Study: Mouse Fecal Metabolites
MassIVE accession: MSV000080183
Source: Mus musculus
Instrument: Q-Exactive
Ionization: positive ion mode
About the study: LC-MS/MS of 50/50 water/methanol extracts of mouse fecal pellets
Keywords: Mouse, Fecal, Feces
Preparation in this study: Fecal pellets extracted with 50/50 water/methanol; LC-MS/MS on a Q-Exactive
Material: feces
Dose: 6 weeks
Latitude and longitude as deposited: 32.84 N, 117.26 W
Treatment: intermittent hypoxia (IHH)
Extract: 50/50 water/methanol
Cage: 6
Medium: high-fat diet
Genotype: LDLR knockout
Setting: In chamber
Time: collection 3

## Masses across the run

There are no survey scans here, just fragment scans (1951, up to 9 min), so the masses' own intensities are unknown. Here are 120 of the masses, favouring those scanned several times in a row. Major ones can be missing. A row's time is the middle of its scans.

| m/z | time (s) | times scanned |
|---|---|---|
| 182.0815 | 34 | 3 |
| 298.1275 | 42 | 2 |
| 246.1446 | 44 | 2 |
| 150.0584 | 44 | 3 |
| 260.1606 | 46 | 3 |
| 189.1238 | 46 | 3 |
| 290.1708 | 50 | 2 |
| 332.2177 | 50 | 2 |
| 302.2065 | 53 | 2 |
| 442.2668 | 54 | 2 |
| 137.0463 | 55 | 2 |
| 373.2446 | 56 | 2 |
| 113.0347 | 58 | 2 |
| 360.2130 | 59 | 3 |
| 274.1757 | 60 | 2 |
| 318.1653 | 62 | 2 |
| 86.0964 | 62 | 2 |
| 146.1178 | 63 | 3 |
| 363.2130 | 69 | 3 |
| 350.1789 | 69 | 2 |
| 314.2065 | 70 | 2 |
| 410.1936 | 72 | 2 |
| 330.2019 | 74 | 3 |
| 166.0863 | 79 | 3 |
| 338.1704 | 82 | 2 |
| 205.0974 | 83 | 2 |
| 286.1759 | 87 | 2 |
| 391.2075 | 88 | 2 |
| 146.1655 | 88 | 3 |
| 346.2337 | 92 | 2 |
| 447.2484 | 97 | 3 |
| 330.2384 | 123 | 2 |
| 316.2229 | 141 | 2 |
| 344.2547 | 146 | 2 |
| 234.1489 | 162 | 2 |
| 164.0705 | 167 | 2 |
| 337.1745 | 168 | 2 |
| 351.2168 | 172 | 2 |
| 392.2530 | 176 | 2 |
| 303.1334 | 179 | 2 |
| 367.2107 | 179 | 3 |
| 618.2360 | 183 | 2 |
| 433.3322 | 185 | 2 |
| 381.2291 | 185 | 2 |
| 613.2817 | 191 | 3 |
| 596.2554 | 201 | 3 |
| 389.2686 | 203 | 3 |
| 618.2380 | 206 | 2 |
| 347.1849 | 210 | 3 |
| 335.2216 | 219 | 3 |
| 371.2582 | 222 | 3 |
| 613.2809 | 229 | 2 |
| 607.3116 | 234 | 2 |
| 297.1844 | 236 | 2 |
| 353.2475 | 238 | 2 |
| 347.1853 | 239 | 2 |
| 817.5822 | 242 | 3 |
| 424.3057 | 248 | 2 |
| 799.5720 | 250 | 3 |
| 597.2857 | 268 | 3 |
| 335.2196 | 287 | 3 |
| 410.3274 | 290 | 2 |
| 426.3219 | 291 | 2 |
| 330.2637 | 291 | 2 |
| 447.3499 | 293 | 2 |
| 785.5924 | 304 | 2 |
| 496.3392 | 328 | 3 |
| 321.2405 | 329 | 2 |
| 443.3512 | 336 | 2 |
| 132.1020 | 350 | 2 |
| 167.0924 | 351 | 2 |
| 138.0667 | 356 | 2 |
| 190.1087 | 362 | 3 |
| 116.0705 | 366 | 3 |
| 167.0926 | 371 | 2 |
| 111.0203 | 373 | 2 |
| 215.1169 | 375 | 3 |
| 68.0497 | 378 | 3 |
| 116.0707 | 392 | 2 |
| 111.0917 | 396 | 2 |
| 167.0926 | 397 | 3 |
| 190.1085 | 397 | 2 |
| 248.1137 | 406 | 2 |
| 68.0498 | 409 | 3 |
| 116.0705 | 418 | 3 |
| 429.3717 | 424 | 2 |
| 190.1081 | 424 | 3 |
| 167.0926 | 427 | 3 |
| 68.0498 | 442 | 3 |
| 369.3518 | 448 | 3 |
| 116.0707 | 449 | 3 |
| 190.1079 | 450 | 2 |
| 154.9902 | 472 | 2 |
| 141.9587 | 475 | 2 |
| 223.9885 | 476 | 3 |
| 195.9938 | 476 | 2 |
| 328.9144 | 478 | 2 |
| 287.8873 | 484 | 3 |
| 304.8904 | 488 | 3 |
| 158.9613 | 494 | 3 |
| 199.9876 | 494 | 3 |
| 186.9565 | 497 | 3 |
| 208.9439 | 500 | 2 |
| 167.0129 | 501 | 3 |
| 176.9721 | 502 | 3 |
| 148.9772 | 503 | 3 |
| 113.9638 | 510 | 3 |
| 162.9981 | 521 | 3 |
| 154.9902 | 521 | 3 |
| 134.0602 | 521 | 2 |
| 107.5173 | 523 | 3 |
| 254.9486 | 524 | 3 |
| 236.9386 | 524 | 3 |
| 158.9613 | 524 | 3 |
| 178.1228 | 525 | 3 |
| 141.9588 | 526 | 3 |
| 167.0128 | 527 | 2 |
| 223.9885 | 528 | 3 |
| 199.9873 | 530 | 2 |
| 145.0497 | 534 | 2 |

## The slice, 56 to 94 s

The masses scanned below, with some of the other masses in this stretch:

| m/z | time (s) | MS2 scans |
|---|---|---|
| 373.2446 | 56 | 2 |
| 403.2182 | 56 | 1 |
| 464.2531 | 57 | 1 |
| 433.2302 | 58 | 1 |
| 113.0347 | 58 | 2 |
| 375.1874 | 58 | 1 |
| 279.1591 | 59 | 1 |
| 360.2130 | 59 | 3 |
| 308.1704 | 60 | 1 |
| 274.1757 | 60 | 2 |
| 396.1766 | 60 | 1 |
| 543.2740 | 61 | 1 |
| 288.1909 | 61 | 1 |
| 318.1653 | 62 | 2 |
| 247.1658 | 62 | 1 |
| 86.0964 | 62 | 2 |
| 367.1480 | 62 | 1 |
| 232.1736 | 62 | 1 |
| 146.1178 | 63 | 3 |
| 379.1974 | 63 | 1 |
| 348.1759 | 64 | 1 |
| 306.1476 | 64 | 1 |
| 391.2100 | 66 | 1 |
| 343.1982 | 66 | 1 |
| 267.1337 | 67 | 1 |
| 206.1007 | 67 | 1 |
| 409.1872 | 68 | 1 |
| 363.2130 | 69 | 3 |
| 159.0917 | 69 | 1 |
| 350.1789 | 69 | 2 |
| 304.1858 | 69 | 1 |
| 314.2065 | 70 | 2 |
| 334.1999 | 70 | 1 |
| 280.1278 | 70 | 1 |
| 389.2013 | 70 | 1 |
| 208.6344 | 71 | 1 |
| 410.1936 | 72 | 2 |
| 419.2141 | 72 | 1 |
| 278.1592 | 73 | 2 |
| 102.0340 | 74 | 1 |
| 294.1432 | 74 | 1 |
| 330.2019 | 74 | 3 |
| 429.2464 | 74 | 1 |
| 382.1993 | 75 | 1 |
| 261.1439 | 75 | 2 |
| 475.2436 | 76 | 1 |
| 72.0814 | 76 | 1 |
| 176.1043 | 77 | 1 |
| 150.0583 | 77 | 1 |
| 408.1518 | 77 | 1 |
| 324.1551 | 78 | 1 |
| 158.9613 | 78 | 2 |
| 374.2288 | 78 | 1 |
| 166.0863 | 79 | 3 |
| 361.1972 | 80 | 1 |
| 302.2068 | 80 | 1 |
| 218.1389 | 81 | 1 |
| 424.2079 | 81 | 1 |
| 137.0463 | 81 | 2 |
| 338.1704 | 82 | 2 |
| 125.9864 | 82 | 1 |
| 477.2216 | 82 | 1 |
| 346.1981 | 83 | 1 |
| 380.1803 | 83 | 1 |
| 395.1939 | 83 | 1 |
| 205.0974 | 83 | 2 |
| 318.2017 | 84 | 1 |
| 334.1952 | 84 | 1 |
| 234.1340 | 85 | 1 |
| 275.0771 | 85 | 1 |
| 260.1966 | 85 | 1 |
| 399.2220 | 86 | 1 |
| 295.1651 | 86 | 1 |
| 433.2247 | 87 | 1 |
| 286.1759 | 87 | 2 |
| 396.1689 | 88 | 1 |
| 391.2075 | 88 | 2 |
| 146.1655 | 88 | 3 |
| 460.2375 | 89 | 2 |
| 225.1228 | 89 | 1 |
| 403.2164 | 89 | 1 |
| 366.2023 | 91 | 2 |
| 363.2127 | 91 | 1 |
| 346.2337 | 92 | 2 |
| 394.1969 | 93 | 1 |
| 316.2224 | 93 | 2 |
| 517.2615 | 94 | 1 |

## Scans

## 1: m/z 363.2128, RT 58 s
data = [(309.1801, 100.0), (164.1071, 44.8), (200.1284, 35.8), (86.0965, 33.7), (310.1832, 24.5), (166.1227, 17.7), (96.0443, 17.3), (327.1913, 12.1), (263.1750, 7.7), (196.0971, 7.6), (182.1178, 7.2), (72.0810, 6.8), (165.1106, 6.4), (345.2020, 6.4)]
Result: Likely formula C16H30N2O7 ([M+H]+, ion C16H31N2O7+).
Peak formulas, by exact mass:
  72.0810: C4H10N+
  86.0965: C5H12N+
  96.0443: C5H6NO+
  164.1071: C10H14NO+
  166.1227: C10H16NO+
  182.1178: C10H16NO2+
  196.0971: C10H14NO3+
  200.1284: C10H18NO3+
  263.1750: C15H23N2O2+
  309.1801: C16H25N2O4+ loss of 3 H2O
  327.1913: C16H27N2O5+ loss of 2 H2O
  345.2020: C16H29N2O6+ loss of H2O

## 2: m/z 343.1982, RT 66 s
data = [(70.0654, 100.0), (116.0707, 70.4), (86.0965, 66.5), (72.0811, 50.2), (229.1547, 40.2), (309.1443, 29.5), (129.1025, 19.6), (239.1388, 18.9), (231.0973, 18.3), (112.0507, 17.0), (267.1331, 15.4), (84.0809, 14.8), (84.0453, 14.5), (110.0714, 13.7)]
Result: Likely formula C15H26N4O5 ([M+H]+, ion C15H27N4O5+).
Peak formulas, by exact mass:
  70.0654: C4H8N+
  72.0811: C4H10N+
  84.0453: C4H6NO+
  84.0809: C5H10N+
  86.0965: C5H12N+
  110.0714: C5H8N3+
  112.0507: C4H6N3O+
  116.0707: C5H10NO2+
  129.1025: C6H13N2O+
  229.1547: C11H21N2O3+
  231.0973: C9H15N2O5+
  239.1388: C12H19N2O3+
  267.1331: C13H19N2O4+ loss of C2H8N2O

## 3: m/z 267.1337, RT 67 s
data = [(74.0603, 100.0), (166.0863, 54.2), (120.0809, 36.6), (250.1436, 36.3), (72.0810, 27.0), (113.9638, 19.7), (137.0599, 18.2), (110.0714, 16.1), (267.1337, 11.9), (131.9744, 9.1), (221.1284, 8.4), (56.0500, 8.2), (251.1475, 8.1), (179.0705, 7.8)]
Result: Formula C13H18N2O4, ion [M+H]+. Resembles H-Thr-Phe-OH (CC(O)C(N)C(=O)NC(Cc1ccccc1)C(=O)O) but not peak for peak; possibly an isomer. (Carboxylic acids and derivatives).
Peak formulas, by exact mass:
  56.0500: C3H6N+
  72.0810: C4H10N+
  74.0603: C3H8NO+
  120.0809: C8H10N+
  137.0599: C8H9O2+
  166.0863: C9H12NO2+
  179.0705: C10H11O3+ loss of C3H8N2O
  221.1284: C12H17N2O2+ loss of CH2O2
  267.1337: precursor

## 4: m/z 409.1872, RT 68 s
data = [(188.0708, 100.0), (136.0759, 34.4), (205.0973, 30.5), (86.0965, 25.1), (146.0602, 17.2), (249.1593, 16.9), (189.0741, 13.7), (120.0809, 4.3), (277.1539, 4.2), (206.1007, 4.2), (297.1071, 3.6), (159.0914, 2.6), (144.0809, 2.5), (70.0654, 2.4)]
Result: Ion formula C22H25N4O4+; adduct and structure open.
Peak formulas, by exact mass:
  86.0965: C5H12N+
  120.0809: C8H10N+
  136.0759: C8H10NO+
  146.0602: C9H8NO+
  188.0708: C11H10NO2+
  205.0973: C11H13N2O2+
  249.1593: C14H21N2O2+
  277.1539: C15H21N2O3+

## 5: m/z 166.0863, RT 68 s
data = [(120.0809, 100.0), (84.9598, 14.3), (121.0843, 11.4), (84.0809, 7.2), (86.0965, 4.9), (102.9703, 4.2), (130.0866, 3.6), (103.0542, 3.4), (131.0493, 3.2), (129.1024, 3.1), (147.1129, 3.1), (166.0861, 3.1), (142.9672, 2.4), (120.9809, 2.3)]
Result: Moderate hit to Phenylalanine, c1ccccc1CC(N)C(=O)O; C9H11NO2 as [M+H]+. The formula is firmer than the structure. Class: Organic acids and derivatives / Carboxylic acids and derivatives.
Peak formulas, by exact mass:
  103.0542: C8H7+ loss of CH5NO2
  120.0809: C8H10N+ loss of CH2O2
  131.0493: C9H7O+ loss of H2O + NH3
  166.0861: precursor

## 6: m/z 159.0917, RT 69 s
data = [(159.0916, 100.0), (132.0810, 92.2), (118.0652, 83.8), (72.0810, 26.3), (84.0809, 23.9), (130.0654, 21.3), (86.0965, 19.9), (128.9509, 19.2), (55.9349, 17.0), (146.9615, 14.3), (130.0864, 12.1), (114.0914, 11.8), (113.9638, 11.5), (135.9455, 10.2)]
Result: Ion formula C10H11N2+; adduct and structure open.
Peak formulas, by exact mass:
  118.0652: C8H8N+ loss of C2H3N
  130.0654: C9H8N+ loss of CH3N
  132.0810: C9H10N+ loss of HCN
  159.0916: precursor

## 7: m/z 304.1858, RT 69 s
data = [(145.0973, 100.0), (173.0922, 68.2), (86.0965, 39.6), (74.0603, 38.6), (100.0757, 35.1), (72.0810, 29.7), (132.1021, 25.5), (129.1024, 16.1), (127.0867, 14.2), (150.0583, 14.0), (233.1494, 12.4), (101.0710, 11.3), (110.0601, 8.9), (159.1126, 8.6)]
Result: Likely formula C13H25N3O5 ([M+H]+, ion C13H26N3O5+).
Peak formulas, by exact mass:
  72.0810: C4H10N+
  74.0603: C3H8NO+
  86.0965: C5H12N+
  100.0757: C5H10NO+
  101.0710: C4H9N2O+
  110.0601: C6H8NO+
  127.0867: C6H11N2O+
  129.1024: C6H13N2O+
  132.1021: C6H14NO2+
  145.0973: C6H13N2O2+
  159.1126: C7H15N2O2+
  173.0922: C7H13N2O3+
  233.1494: C10H21N2O4+ loss of C3H5NO
Chance of each structure for C13H25N3O5 [M+H]+:
  Thr-Ala-Ile, CCC(C)C(NC(=O)C(C)NC(=O)C(N)C(C)O)C(=O)O: 9%
  Thr-Ala-Leu, CC(C)CC(NC(=O)C(C)NC(=O)C(N)C(C)O)C(=O)O: 5%
  Ala-Thr-Ile, CCC(C)C(NC(=O)C(NC(=O)C(C)N)C(C)O)C(=O)O: 3%
  other: 83%

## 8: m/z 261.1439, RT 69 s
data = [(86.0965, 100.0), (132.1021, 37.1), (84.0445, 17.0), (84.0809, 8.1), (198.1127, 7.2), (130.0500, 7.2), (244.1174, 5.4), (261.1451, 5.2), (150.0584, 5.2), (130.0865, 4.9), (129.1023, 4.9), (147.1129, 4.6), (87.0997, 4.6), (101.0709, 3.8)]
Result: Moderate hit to gamma-Glutamylleucine, CC(C)CC(N=C(O)CCC(N)C(=O)O)C(=O)O; C11H20N2O5 as [M+H]+. The formula is firmer than the structure. (Organic acids and derivatives > Carboxylic acids and derivatives).
Peak formulas, by exact mass:
  84.0445: C4H6NO+
  86.0965: C5H12N+
  130.0500: C5H8NO3+
  132.1021: C6H14NO2+
  198.1127: C10H16NO3+ loss of CH5NO2
  244.1174: C11H18NO5+ loss of NH3
  261.1451: precursor

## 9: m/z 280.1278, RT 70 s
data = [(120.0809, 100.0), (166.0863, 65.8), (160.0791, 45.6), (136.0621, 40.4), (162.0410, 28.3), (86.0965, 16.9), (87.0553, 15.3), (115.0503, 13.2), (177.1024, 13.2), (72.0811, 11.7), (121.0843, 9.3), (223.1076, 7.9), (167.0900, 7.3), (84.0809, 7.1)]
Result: Likely formula C13H17N3O4 ([M+H]+, ion C13H18N3O4+). Likely class: Carboxylic acids and derivatives.
Peak formulas, by exact mass:
  72.0811: C4H10N+
  84.0809: C5H10N+
  86.0965: C5H12N+
  87.0553: C3H7N2O+
  115.0503: C4H7N2O2+
  120.0809: C8H10N+
  136.0621: C7H8N2O+•
  166.0863: C9H12NO2+
  177.1024: C10H13N2O+
  223.1076: C11H15N2O3+ loss of C2H3NO
Chance of each structure for C13H17N3O4 [M+H]+:
  Gly-Gly-Phe, NCC(=O)NCC(=O)NC(Cc1ccccc1)C(=O)O: 24%
  other: 76%

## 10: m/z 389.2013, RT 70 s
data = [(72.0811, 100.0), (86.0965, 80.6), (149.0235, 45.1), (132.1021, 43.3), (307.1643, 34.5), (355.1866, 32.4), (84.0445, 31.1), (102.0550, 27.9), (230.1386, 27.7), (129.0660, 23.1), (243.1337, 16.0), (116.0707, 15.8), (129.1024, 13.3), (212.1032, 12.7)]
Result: Likely formula C16H28N4O7 ([M+H]+, ion C16H29N4O7+).
Peak formulas, by exact mass:
  72.0811: C4H10N+
  84.0445: C4H6NO+
  86.0965: C5H12N+
  102.0550: C4H8NO2+
  116.0707: C5H10NO2+
  129.0660: C5H9N2O2+
  129.1024: C6H13N2O+
  132.1021: C6H14NO2+
  149.0235: C8H5O3+
  212.1032: C9H14N3O3+
  230.1386: C11H20NO4+
  243.1337: C11H19N2O4+

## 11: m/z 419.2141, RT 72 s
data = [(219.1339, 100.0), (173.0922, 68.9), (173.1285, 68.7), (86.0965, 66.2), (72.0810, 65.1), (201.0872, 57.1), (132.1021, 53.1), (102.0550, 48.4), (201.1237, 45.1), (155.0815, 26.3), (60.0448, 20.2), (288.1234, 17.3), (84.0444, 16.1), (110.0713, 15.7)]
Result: Likely formula C17H30N4O8 ([M+H]+, ion C17H31N4O8+). Likely class: Polypeptides.
Peak formulas, by exact mass:
  60.0448: C2H6NO+
  72.0810: C4H10N+
  84.0444: C4H6NO+
  86.0965: C5H12N+
  102.0550: C4H8NO2+
  110.0713: C5H8N3+
  132.1021: C6H14NO2+
  155.0815: C7H11N2O2+
  173.0922: C7H13N2O3+
  173.1285: C8H17N2O2+
  201.0872: C8H13N2O4+
  201.1237: C9H17N2O3+
  219.1339: C9H19N2O4+
  288.1234: C16H18NO4+

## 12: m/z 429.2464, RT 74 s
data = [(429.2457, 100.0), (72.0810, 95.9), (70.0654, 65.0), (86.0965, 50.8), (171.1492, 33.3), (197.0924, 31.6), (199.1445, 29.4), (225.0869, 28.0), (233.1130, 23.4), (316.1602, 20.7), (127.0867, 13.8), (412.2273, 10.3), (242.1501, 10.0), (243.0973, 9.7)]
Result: Best ion formula, uncertain: C18H33N6O6+. A better scan would help confirm this.
Peak formulas, by exact mass:
  70.0654: C4H8N+
  72.0810: C4H10N+
  86.0965: C5H12N+
  127.0867: C6H11N2O+
  171.1492: C9H19N2O+
  197.0924: C9H13N2O3+
  199.1445: C10H19N2O2+
  242.1501: C11H20N3O3+
  243.0973: C10H15N2O5+
  316.1602: C12H22N5O5+
  429.2457: precursor

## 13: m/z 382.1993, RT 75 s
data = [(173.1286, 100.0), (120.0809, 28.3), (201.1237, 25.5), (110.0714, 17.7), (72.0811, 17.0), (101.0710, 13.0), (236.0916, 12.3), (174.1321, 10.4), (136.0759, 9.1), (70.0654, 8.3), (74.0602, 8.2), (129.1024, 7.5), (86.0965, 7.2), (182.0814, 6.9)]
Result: [M+H]+ of C18H27N3O6; a weak lead is Thr-Val-Tyr, CC(C)C(NC(=O)C(N)C(C)O)C(=O)NC(Cc1ccc(O)cc1)C(=O)O or something close to it.
Peak formulas, by exact mass:
  70.0654: C4H8N+
  72.0811: C4H10N+
  74.0602: C3H8NO+
  86.0965: C5H12N+
  101.0710: C4H9N2O+
  110.0714: C5H8N3+
  120.0809: C8H10N+
  129.1024: C6H13N2O+
  136.0759: C8H10NO+
  173.1286: C8H17N2O2+
  182.0814: C9H12NO3+
  201.1237: C9H17N2O3+
  236.0916: C12H14NO4+
Chance of each structure for C18H27N3O6 [M+H]+:
  Thr-Val-Tyr, CC(C)C(NC(=O)C(N)C(C)O)C(=O)NC(Cc1ccc(O)cc1)C(=O)O: 20%
  Val-Thr-Tyr, CC(C)C(N)C(=O)NC(C(=O)NC(Cc1ccc(O)cc1)C(=O)O)C(C)O: 5%
  Ser-Ile-Tyr, CCC(C)C(NC(=O)C(N)CO)C(=O)NC(Cc1ccc(O)cc1)C(=O)O: 5%
  other: 70%

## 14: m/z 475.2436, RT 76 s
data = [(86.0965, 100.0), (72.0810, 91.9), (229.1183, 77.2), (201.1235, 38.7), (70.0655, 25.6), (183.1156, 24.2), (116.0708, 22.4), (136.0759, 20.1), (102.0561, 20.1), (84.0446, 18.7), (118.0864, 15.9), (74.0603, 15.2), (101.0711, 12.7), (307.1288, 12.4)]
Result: Fragments with one fitting formula: 118.0864 C5H12NO2+, 116.0708 C5H10NO2+, 102.0561 C4H8NO2+, 101.0711 C4H9N2O+, 86.0965 C5H12N+, 84.0446 C4H6NO+, 74.0603 C3H8NO+, 72.0810 C4H10N+, 70.0655 C4H8N+. Often a marker: 86.0965 (leucine or isoleucine immonium), 84.0446 (glutamate or glutamine fragment), 70.0655 (proline immonium); isomers are possible. Formula candidates: C25H35N2O7+, score 0.16. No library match.

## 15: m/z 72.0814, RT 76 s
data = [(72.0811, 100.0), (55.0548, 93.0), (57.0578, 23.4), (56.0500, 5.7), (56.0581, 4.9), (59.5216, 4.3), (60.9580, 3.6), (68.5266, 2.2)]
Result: Best ion formula, uncertain: C4H10N+.
Peak formulas, by exact mass:
  55.0548: C4H7+ loss of NH3
  56.0500: C3H6N+ loss of CH4
  72.0811: precursor

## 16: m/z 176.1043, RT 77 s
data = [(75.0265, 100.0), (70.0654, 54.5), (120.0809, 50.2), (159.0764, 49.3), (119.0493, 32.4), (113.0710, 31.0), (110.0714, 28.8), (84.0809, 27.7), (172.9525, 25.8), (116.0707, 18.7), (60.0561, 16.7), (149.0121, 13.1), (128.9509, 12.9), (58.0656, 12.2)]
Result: Ion formula C6H14N3O3+; adduct and structure open. Likely class: Carboxylic acids and derivatives.
Peak formulas, by exact mass:
  58.0656: C3H8N+
  70.0654: C4H8N+
  84.0809: C5H10N+ loss of CH4N2O3
  110.0714: C5H8N3+
  113.0710: C5H9N2O+ loss of CH5NO2
  116.0707: C5H10NO2+ loss of CH4N2O
  159.0764: C6H11N2O3+ loss of NH3

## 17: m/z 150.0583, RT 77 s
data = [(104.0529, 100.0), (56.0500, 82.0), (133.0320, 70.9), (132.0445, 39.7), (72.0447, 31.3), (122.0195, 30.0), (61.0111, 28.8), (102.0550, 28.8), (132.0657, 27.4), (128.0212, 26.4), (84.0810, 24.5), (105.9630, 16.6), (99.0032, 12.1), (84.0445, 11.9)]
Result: Tentatively Methionine, CSCCC(N)C(=O)O (C5H11NO2S, [M+H]+). Likely class: Carboxylic acids and derivatives.
Peak formulas, by exact mass:
  56.0500: C3H6N+ loss of C2H6O2S
  61.0111: C2H5S+ loss of C3H7NO2
  72.0447: C3H6NO+ loss of C2H6OS
  84.0445: C4H6NO+
  84.0810: C5H10N+ loss of H2O2S
  102.0550: C4H8NO2+ loss of CH4S
  104.0529: C4H10NS+ loss of CH2O2
  133.0320: C5H9O2S+ loss of NH3
Chance of each structure for C5H11NO2S [M+H]+:
  Methionine, CSCCC(N)C(=O)O: 58%
  other: 42%

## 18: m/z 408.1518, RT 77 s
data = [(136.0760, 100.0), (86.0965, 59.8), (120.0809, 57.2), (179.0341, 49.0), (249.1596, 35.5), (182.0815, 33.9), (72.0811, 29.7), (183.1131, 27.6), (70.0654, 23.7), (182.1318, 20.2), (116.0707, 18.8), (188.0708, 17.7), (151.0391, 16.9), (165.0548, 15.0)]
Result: Likely formula C16H25NO11 ([M+H]+, ion C16H26NO11+).
Peak formulas, by exact mass:
  70.0654: C4H8N+
  72.0811: C4H10N+
  86.0965: C5H12N+
  116.0707: C5H10NO2+
  120.0809: C8H10N+
  136.0760: C8H10NO+
  151.0391: C8H7O3+
  165.0548: C9H9O3+
  179.0341: C9H7O4+
  182.0815: C9H12NO3+
  188.0708: C11H10NO2+
Chance of each structure for C16H25NO11 [M+H]+:
  COC1(C(=O)O)CC(O)C(NC(C)=O)C(C(OC(C)=O)C(O)COC(C)=O)O1 (in silico): 6%
  COC1(C(=O)O)CC(OC(C)=O)C(NC(C)=O)C(C(O)C(O)COC(C)=O)O1: 3%
  COC(COC(C)=O)C(OC(C)=O)C1OC(O)(C(=O)O)CC(O)C1NC(C)=O (in silico): 3%
  other: 88%

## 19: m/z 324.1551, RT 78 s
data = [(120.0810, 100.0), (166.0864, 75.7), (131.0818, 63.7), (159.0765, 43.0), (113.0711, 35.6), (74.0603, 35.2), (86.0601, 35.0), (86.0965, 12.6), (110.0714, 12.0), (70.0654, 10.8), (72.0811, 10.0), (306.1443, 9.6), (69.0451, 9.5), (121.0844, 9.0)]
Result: [M+H]+ of C15H21N3O5; a weak lead is Gly-Thr-Phe, CC(O)C(NC(=O)CN)C(=O)NC(Cc1ccccc1)C(=O)O or something close to it. Likely class: Carboxylic acids and derivatives.
Peak formulas, by exact mass:
  69.0451: C3H5N2+
  70.0654: C4H8N+
  72.0811: C4H10N+
  74.0603: C3H8NO+
  86.0601: C4H8NO+
  86.0965: C5H12N+
  110.0714: C5H8N3+
  113.0711: C5H9N2O+
  120.0810: C8H10N+
  131.0818: C5H11N2O2+
  159.0765: C6H11N2O3+
  166.0864: C9H12NO2+
  306.1443: C15H20N3O4+ loss of H2O

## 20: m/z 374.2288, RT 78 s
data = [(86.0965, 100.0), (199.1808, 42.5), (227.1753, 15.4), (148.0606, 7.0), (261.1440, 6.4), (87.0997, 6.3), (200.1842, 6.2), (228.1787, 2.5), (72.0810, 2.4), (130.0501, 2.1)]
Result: [M+H]+ of C17H31N3O6; a weak lead is Ile-Ile-Glu, CCC(C)C(N)C(=O)NC(C(=O)NC(CCC(=O)O)C(=O)O)C(C)CC or something close to it.
Peak formulas, by exact mass:
  86.0965: C5H12N+
  148.0606: C5H10NO4+
  199.1808: C11H23N2O+
  227.1753: C12H23N2O2+
  261.1440: C11H21N2O5+
Chance of each structure for C17H31N3O6 [M+H]+:
  Ile-Ile-Glu, CCC(C)C(N)C(=O)NC(C(=O)NC(CCC(=O)O)C(=O)O)C(C)CC: 16%
  Leu-Leu-Glu, CC(C)CC(N)C(=O)NC(CC(C)C)C(=O)NC(CCC(=O)O)C(=O)O: 10%
  Ile-Leu-Glu, CCC(C)C(N)C(=O)NC(CC(C)C)C(=O)NC(CCC(=O)O)C(=O)O: 7%
  Leu-Ile-Glu, CCC(C)C(NC(=O)C(N)CC(C)C)C(=O)NC(CCC(=O)O)C(=O)O: 5%
  other: 62%

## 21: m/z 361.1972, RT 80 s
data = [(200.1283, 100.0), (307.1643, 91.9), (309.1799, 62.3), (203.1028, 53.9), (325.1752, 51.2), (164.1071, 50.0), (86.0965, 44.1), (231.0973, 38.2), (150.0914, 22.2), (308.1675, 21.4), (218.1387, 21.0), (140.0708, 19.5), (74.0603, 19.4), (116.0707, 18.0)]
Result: Likely formula C16H28N2O7 ([M+H]+, ion C16H29N2O7+).
Peak formulas, by exact mass:
  74.0603: C3H8NO+
  86.0965: C5H12N+
  116.0707: C5H10NO2+
  140.0708: C7H10NO2+
  150.0914: C9H12NO+
  164.1071: C10H14NO+
  200.1283: C10H18NO3+
  203.1028: C8H15N2O4+
  218.1387: C10H20NO4+
  231.0973: C9H15N2O5+
  307.1643: C16H23N2O4+ loss of 3 H2O
  325.1752: C16H25N2O5+ loss of 2 H2O

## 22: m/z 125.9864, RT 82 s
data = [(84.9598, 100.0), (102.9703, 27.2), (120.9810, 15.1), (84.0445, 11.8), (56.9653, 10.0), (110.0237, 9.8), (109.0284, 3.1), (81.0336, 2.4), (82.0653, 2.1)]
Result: Likely calcium adduct ion: CaC3H4NO2+.

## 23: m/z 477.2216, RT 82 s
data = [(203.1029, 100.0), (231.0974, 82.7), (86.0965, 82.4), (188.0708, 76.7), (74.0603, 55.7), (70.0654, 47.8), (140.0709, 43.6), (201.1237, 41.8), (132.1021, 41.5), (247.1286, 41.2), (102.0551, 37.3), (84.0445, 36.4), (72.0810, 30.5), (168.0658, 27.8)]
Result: Best ion formula, uncertain: C19H33N4O10+. A better scan would help confirm this.
Peak formulas, by exact mass:
  70.0654: C4H8N+
  72.0810: C4H10N+
  74.0603: C3H8NO+
  84.0445: C4H6NO+
  86.0965: C5H12N+
  102.0551: C4H8NO2+
  132.1021: C6H14NO2+
  140.0709: C7H10NO2+
  168.0658: C8H10NO3+
  188.0708: C11H10NO2+
  201.1237: C9H17N2O3+
  203.1029: C8H15N2O4+
  231.0974: C9H15N2O5+
  247.1286: C10H19N2O5+

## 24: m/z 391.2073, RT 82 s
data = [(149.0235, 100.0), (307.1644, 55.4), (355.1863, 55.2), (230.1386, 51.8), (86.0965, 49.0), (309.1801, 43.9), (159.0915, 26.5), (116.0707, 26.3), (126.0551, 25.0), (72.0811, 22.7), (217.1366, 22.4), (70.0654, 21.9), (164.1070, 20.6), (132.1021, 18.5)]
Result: Likely formula C17H30N2O8 ([M+H]+, ion C17H31N2O8+). Likely class: Carboxylic acids and derivatives. A better scan would help confirm this.
Peak formulas, by exact mass:
  70.0654: C4H8N+
  72.0811: C4H10N+
  86.0965: C5H12N+
  116.0707: C5H10NO2+
  126.0551: C6H8NO2+
  132.1021: C6H14NO2+
  149.0235: C8H5O3+
  159.0915: C10H11N2+
  164.1070: C10H14NO+
  230.1386: C11H20NO4+
  307.1644: C16H23N2O4+
  309.1801: C16H25N2O4+
  355.1863: C17H27N2O6+ loss of 2 H2O

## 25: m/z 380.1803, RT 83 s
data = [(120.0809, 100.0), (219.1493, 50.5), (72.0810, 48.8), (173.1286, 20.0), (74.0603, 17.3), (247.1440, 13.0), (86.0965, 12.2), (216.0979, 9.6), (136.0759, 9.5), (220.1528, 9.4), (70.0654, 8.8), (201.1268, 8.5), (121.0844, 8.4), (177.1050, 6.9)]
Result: [M+H]+ of C18H25N3O6; probably Val-Phe-Asp, CC(C)C(N)C(=O)NC(Cc1ccccc1)C(=O)NC(CC(=O)O)C(=O)O or a near isomer. Likely class: Polypeptides.
Peak formulas, by exact mass:
  70.0654: C4H8N+
  72.0810: C4H10N+
  74.0603: C3H8NO+
  86.0965: C5H12N+
  120.0809: C8H10N+
  136.0759: C8H10NO+
  173.1286: C8H17N2O2+
  201.1268: C14H17O+
  216.0979: C8H14N3O4+
  219.1493: C13H19N2O+
  247.1440: C14H19N2O2+

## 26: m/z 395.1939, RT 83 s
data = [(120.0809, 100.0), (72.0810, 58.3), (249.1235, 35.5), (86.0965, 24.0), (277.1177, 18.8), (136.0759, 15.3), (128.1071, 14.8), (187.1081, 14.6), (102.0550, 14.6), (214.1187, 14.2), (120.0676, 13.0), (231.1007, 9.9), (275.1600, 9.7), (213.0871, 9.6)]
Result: Best ion formula, uncertain: C18H27N4O6+. A better scan would help confirm this.
Peak formulas, by exact mass:
  72.0810: C4H10N+
  86.0965: C5H12N+
  102.0550: C4H8NO2+
  120.0676: C7H8N2+•
  120.0809: C8H10N+
  128.1071: C7H14NO+
  136.0759: C8H10NO+
  187.1081: C8H15N2O3+
  213.0871: C9H13N2O4+
  214.1187: C9H16N3O3+
  231.1007: C14H15O3+
  249.1235: C13H17N2O3+
  275.1600: C12H23N2O5+
  277.1177: C14H17N2O4+

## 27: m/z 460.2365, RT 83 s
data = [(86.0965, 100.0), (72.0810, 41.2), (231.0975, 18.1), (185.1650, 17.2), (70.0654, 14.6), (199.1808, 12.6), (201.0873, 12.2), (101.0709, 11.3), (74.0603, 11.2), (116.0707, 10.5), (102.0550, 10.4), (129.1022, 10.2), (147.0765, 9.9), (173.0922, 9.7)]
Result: Likely formula C19H33N5O8 ([M+H]+, ion C19H34N5O8+).
Peak formulas, by exact mass:
  70.0654: C4H8N+
  72.0810: C4H10N+
  74.0603: C3H8NO+
  86.0965: C5H12N+
  101.0709: C4H9N2O+
  102.0550: C4H8NO2+
  116.0707: C5H10NO2+
  129.1022: C6H13N2O+
  147.0765: C5H11N2O3+
  173.0922: C7H13N2O3+
  185.1650: C10H21N2O+
  199.1808: C11H23N2O+
  201.0873: C8H13N2O4+
  231.0975: C9H15N2O5+

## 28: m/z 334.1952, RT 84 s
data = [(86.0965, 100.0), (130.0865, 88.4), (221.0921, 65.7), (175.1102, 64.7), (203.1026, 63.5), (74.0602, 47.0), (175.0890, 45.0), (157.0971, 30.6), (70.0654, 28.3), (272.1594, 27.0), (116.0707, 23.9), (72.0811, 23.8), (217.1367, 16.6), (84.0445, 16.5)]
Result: [M+H]+ of C14H27N3O6; a weak lead is Thr-Thr-Leu, CC(C)CC(NC(=O)C(NC(=O)C(N)C(C)O)C(C)O)C(=O)O or something close to it.
Peak formulas, by exact mass:
  70.0654: C4H8N+
  72.0811: C4H10N+
  74.0602: C3H8NO+
  84.0445: C4H6NO+
  86.0965: C5H12N+
  116.0707: C5H10NO2+
  130.0865: C6H12NO2+
  157.0971: C7H13N2O2+
  175.1102: C10H13N3+•
  203.1026: C8H15N2O4+
  221.0921: C11H13N2O3+
  272.1594: C12H22N3O4+ loss of C2H6O2
Chance of each structure for C14H27N3O6 [M+H]+:
  Thr-Thr-Leu, CC(C)CC(NC(=O)C(NC(=O)C(N)C(C)O)C(C)O)C(=O)O: 19%
  Thr-Thr-Ile, CCC(C)C(NC(=O)C(NC(=O)C(N)C(C)O)C(C)O)C(=O)O: 7%
  other: 74%

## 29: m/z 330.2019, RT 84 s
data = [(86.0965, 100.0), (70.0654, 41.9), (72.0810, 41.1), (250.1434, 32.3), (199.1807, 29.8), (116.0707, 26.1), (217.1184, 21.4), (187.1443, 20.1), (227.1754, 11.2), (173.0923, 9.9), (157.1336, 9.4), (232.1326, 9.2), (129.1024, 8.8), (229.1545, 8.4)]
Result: Likely formula C15H27N3O5 ([M+H]+, ion C15H28N3O5+). A better scan would help confirm this.
Peak formulas, by exact mass:
  70.0654: C4H8N+
  72.0810: C4H10N+
  86.0965: C5H12N+
  116.0707: C5H10NO2+
  129.1024: C6H13N2O+
  157.1336: C8H17N2O+
  173.0923: C7H13N2O3+
  187.1443: C9H19N2O2+
  199.1807: C11H23N2O+
  217.1184: C9H17N2O4+
  227.1754: C12H23N2O2+
  229.1545: C11H21N2O3+
  232.1326: C14H18NO2+
  250.1434: C14H20NO3+

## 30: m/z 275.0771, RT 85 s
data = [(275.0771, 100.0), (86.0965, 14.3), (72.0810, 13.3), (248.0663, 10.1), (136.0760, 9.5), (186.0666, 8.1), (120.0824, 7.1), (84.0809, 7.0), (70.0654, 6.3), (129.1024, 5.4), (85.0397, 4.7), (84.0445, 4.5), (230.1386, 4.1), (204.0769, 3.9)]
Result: Losses from the precursor: HCN to 248.0663. Fragments with one fitting formula: 85.0397 C3H5N2O+, 84.0809 C5H10N+, 84.0445 C4H6NO+, 72.0810 C4H10N+, 70.0654 C4H8N+. Often a marker: 84.0809 (lysine or pipecolate immonium), 84.0445 (glutamate or glutamine fragment), 70.0654 (proline immonium); isomers are possible. No confident formula. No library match.

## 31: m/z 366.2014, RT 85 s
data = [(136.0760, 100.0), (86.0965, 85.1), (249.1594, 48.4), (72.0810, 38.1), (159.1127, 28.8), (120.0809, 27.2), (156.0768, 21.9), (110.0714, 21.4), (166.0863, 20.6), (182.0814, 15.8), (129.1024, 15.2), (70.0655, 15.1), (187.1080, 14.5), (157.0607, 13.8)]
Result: [M+H]+ of C18H27N3O5; a weak lead is Leu-Tyr-Ala, CC(C)CC(N)C(=O)NC(Cc1ccc(O)cc1)C(=O)NC(C)C(=O)O or something close to it. Likely class: Polypeptides.
Peak formulas, by exact mass:
  70.0655: C4H8N+
  72.0810: C4H10N+
  86.0965: C5H12N+
  110.0714: C5H8N3+
  120.0809: C8H10N+
  129.1024: C6H13N2O+
  136.0760: C8H10NO+
  156.0768: C6H10N3O2+
  157.0607: C6H9N2O3+
  159.1127: C7H15N2O2+
  166.0863: C9H12NO2+
  182.0814: C9H12NO3+
  187.1080: C8H15N2O3+
  249.1594: C14H21N2O2+

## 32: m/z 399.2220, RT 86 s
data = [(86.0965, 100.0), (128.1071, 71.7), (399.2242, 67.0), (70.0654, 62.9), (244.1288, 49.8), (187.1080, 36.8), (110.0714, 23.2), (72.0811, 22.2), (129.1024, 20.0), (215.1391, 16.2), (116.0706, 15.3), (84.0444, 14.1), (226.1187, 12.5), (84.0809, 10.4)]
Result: Likely formula C18H30N4O6 ([M+H]+, ion C18H31N4O6+).
Peak formulas, by exact mass:
  70.0654: C4H8N+
  72.0811: C4H10N+
  84.0444: C4H6NO+
  84.0809: C5H10N+
  86.0965: C5H12N+
  110.0714: C5H8N3+
  116.0706: C5H10NO2+
  128.1071: C7H14NO+
  129.1024: C6H13N2O+
  187.1080: C8H15N2O3+
  215.1391: C10H19N2O3+
  226.1187: C10H16N3O3+
  244.1288: C10H18N3O4+
  399.2242: precursor

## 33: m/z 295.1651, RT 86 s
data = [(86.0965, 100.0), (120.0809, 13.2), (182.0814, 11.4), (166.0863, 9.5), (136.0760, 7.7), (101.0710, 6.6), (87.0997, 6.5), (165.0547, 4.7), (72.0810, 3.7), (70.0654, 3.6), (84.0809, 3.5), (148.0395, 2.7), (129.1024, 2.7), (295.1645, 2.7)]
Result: Likely formula C15H22N2O4 ([M+H]+, ion C15H23N2O4+). Likely class: Carboxylic acids and derivatives.
Peak formulas, by exact mass:
  86.0965: C5H12N+
  101.0710: C4H9N2O+
  120.0809: C8H10N+
  136.0760: C8H10NO+
  165.0547: C9H9O3+
  166.0863: C9H12NO2+
  182.0814: C9H12NO3+
  295.1645: precursor
Chance of each structure for C15H22N2O4 [M+H]+:
  Ile-Tyr, CCC(C)C(N)C(=O)NC(Cc1ccc(O)cc1)C(=O)O: 27%
  H-Leu-Tyr-OH, CC(C)CC(N)C(=O)NC(Cc1ccc(O)cc1)C(=O)O: 11%
  other: 62%

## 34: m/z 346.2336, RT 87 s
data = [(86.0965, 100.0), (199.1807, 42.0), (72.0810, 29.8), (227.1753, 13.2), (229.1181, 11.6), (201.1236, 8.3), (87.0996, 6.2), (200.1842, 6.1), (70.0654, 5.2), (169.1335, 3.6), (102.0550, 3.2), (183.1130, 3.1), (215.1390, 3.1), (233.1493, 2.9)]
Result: [M+H]+ of C16H31N3O5; a weak lead is Leu-Leu-Thr, CC(C)CC(N)C(=O)NC(CC(C)C)C(=O)NC(C(=O)O)C(C)O or something close to it. Likely class: Polypeptides.
Peak formulas, by exact mass:
  70.0654: C4H8N+
  72.0810: C4H10N+
  86.0965: C5H12N+
  199.1807: C11H23N2O+
  201.1236: C9H17N2O3+
  227.1753: C12H23N2O2+
  229.1181: C10H17N2O4+

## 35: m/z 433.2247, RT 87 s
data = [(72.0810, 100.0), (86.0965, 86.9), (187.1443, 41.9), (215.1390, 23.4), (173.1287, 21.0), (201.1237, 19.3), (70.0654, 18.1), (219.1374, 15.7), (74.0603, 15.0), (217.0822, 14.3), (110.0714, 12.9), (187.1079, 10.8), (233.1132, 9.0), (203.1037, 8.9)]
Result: Fragments with one fitting formula: 86.0965 C5H12N+, 74.0603 C3H8NO+, 72.0810 C4H10N+, 70.0654 C4H8N+. Often a marker: 86.0965 (leucine or isoleucine immonium), 70.0654 (proline immonium); isomers are possible. No confident formula. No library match.

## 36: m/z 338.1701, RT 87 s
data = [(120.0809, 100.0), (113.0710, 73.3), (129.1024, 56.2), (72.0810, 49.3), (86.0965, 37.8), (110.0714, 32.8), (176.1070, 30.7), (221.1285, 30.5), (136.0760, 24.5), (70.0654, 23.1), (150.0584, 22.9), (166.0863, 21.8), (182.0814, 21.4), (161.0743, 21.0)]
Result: Best ion formula, uncertain: C16H24N3O5+.
Peak formulas, by exact mass:
  70.0654: C4H8N+
  72.0810: C4H10N+
  86.0965: C5H12N+
  110.0714: C5H8N3+
  113.0710: C5H9N2O+
  120.0809: C8H10N+
  129.1024: C6H13N2O+
  136.0760: C8H10NO+
  166.0863: C9H12NO2+
  176.1070: C11H14NO+
  182.0814: C9H12NO3+
  221.1285: C12H17N2O2+
Chance of each structure for C16H23N3O5 [M+H]+:
  Gly-Val-Tyr, CC(C)C(NC(=O)CN)C(=O)NC(Cc1ccc(O)cc1)C(=O)O: 16%
  Thr-Phe-Ala, CC(NC(=O)C(Cc1ccccc1)NC(=O)C(N)C(C)O)C(=O)O: 5%
  Thr-Ala-Phe, CC(NC(=O)C(N)C(C)O)C(=O)NC(Cc1ccccc1)C(=O)O: 4%
  Phe-Thr-Ala, CC(NC(=O)C(NC(=O)C(N)Cc1ccccc1)C(C)O)C(=O)O: 4%
  other: 71%

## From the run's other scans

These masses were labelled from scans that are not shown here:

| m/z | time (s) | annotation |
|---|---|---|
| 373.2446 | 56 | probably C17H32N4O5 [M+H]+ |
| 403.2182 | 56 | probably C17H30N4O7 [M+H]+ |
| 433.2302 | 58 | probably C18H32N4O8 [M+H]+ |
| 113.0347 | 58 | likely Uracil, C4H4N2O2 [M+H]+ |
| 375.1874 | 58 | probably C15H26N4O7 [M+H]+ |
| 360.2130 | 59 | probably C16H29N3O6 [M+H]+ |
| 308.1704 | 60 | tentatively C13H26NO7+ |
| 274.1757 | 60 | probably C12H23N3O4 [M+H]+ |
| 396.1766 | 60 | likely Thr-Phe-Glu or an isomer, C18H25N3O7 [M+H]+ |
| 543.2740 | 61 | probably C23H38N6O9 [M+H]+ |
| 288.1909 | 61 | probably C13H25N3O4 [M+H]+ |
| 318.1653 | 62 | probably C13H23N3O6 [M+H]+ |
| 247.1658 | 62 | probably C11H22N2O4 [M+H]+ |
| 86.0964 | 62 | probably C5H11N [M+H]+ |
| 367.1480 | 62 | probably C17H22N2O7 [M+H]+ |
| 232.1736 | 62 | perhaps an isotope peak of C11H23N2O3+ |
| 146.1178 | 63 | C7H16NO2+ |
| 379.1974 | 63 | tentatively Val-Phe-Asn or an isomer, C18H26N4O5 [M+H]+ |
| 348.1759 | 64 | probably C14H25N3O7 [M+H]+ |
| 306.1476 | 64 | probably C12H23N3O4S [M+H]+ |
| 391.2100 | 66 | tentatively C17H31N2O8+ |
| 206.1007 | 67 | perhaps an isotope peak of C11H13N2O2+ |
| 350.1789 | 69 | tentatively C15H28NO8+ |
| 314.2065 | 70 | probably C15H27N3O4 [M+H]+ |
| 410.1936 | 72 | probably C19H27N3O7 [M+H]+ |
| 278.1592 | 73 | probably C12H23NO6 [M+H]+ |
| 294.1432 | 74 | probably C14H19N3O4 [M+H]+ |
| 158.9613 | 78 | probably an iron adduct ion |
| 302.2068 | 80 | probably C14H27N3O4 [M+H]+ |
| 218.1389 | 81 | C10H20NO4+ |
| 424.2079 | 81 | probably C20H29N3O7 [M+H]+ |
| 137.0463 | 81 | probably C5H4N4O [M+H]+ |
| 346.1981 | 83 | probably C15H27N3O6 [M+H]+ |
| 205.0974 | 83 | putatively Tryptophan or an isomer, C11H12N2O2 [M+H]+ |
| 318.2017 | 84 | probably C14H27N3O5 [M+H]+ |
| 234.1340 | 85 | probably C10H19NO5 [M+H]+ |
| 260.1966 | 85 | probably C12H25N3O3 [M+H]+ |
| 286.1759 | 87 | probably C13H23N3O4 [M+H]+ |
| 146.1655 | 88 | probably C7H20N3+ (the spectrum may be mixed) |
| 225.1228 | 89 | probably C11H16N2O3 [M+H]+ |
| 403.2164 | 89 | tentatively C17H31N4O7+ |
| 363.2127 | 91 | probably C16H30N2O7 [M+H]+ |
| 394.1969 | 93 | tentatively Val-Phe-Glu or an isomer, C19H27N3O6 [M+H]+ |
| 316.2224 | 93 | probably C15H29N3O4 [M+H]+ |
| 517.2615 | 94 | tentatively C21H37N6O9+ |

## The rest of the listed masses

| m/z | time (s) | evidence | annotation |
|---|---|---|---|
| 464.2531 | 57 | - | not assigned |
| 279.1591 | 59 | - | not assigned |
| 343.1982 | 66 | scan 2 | probably C15H26N4O5 [M+H]+ |
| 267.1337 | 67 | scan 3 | tentatively H-Thr-Phe-OH or an isomer, C13H18N2O4 [M+H]+ |
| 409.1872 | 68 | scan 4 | C22H25N4O4+ |
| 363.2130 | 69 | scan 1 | probably C16H30N2O7 [M+H]+ |
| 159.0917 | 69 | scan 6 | C10H11N2+ |
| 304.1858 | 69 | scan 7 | probably C13H25N3O5 [M+H]+ |
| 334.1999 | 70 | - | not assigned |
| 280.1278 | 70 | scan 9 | probably C13H17N3O4 [M+H]+ |
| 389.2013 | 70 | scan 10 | probably C16H28N4O7 [M+H]+ |
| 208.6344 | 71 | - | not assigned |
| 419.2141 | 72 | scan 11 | probably C17H30N4O8 [M+H]+ |
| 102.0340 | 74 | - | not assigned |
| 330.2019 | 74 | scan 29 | probably C15H27N3O5 [M+H]+ |
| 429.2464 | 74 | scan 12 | tentatively C18H33N6O6+ |
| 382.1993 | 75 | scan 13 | tentatively Thr-Val-Tyr or an isomer, C18H27N3O6 [M+H]+ |
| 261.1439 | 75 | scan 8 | tentatively gamma-Glutamylleucine or an isomer, C11H20N2O5 [M+H]+ |
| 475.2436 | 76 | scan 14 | not assigned |
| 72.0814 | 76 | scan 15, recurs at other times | tentatively C4H10N+ (perhaps background, or a peak's tail) |
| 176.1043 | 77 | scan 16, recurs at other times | C6H14N3O3+ (perhaps background, or a peak's tail) |
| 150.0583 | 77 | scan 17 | tentatively Methionine, C5H11NO2S [M+H]+ |
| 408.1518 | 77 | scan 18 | probably C16H25NO11 [M+H]+ |
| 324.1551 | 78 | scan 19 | tentatively Gly-Thr-Phe or an isomer, C15H21N3O5 [M+H]+ |
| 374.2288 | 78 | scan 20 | tentatively Ile-Ile-Glu or an isomer, C17H31N3O6 [M+H]+ |
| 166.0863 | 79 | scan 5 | tentatively Phenylalanine or an isomer, C9H11NO2 [M+H]+ |
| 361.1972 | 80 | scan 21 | probably C16H28N2O7 [M+H]+ |
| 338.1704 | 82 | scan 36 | tentatively C16H24N3O5+ |
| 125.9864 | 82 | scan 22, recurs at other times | probably a calcium adduct ion (perhaps background, or a peak's tail) |
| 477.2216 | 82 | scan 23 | tentatively C19H33N4O10+ |
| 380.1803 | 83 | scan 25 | likely Val-Phe-Asp or an isomer, C18H25N3O6 [M+H]+ |
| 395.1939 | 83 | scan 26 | tentatively C18H27N4O6+ |
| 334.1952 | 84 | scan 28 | tentatively Thr-Thr-Leu or an isomer, C14H27N3O6 [M+H]+ |
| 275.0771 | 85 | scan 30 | not assigned |
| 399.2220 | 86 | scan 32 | probably C18H30N4O6 [M+H]+ |
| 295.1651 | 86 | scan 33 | probably C15H22N2O4 [M+H]+ |
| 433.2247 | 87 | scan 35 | not assigned |
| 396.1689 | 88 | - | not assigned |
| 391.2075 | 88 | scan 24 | probably C17H30N2O8 [M+H]+ |
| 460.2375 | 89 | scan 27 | probably C19H33N5O8 [M+H]+ |
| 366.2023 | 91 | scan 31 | tentatively Leu-Tyr-Ala or an isomer, C18H27N3O5 [M+H]+ |
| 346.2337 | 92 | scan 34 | tentatively Leu-Leu-Thr or an isomer, C16H31N3O5 [M+H]+ |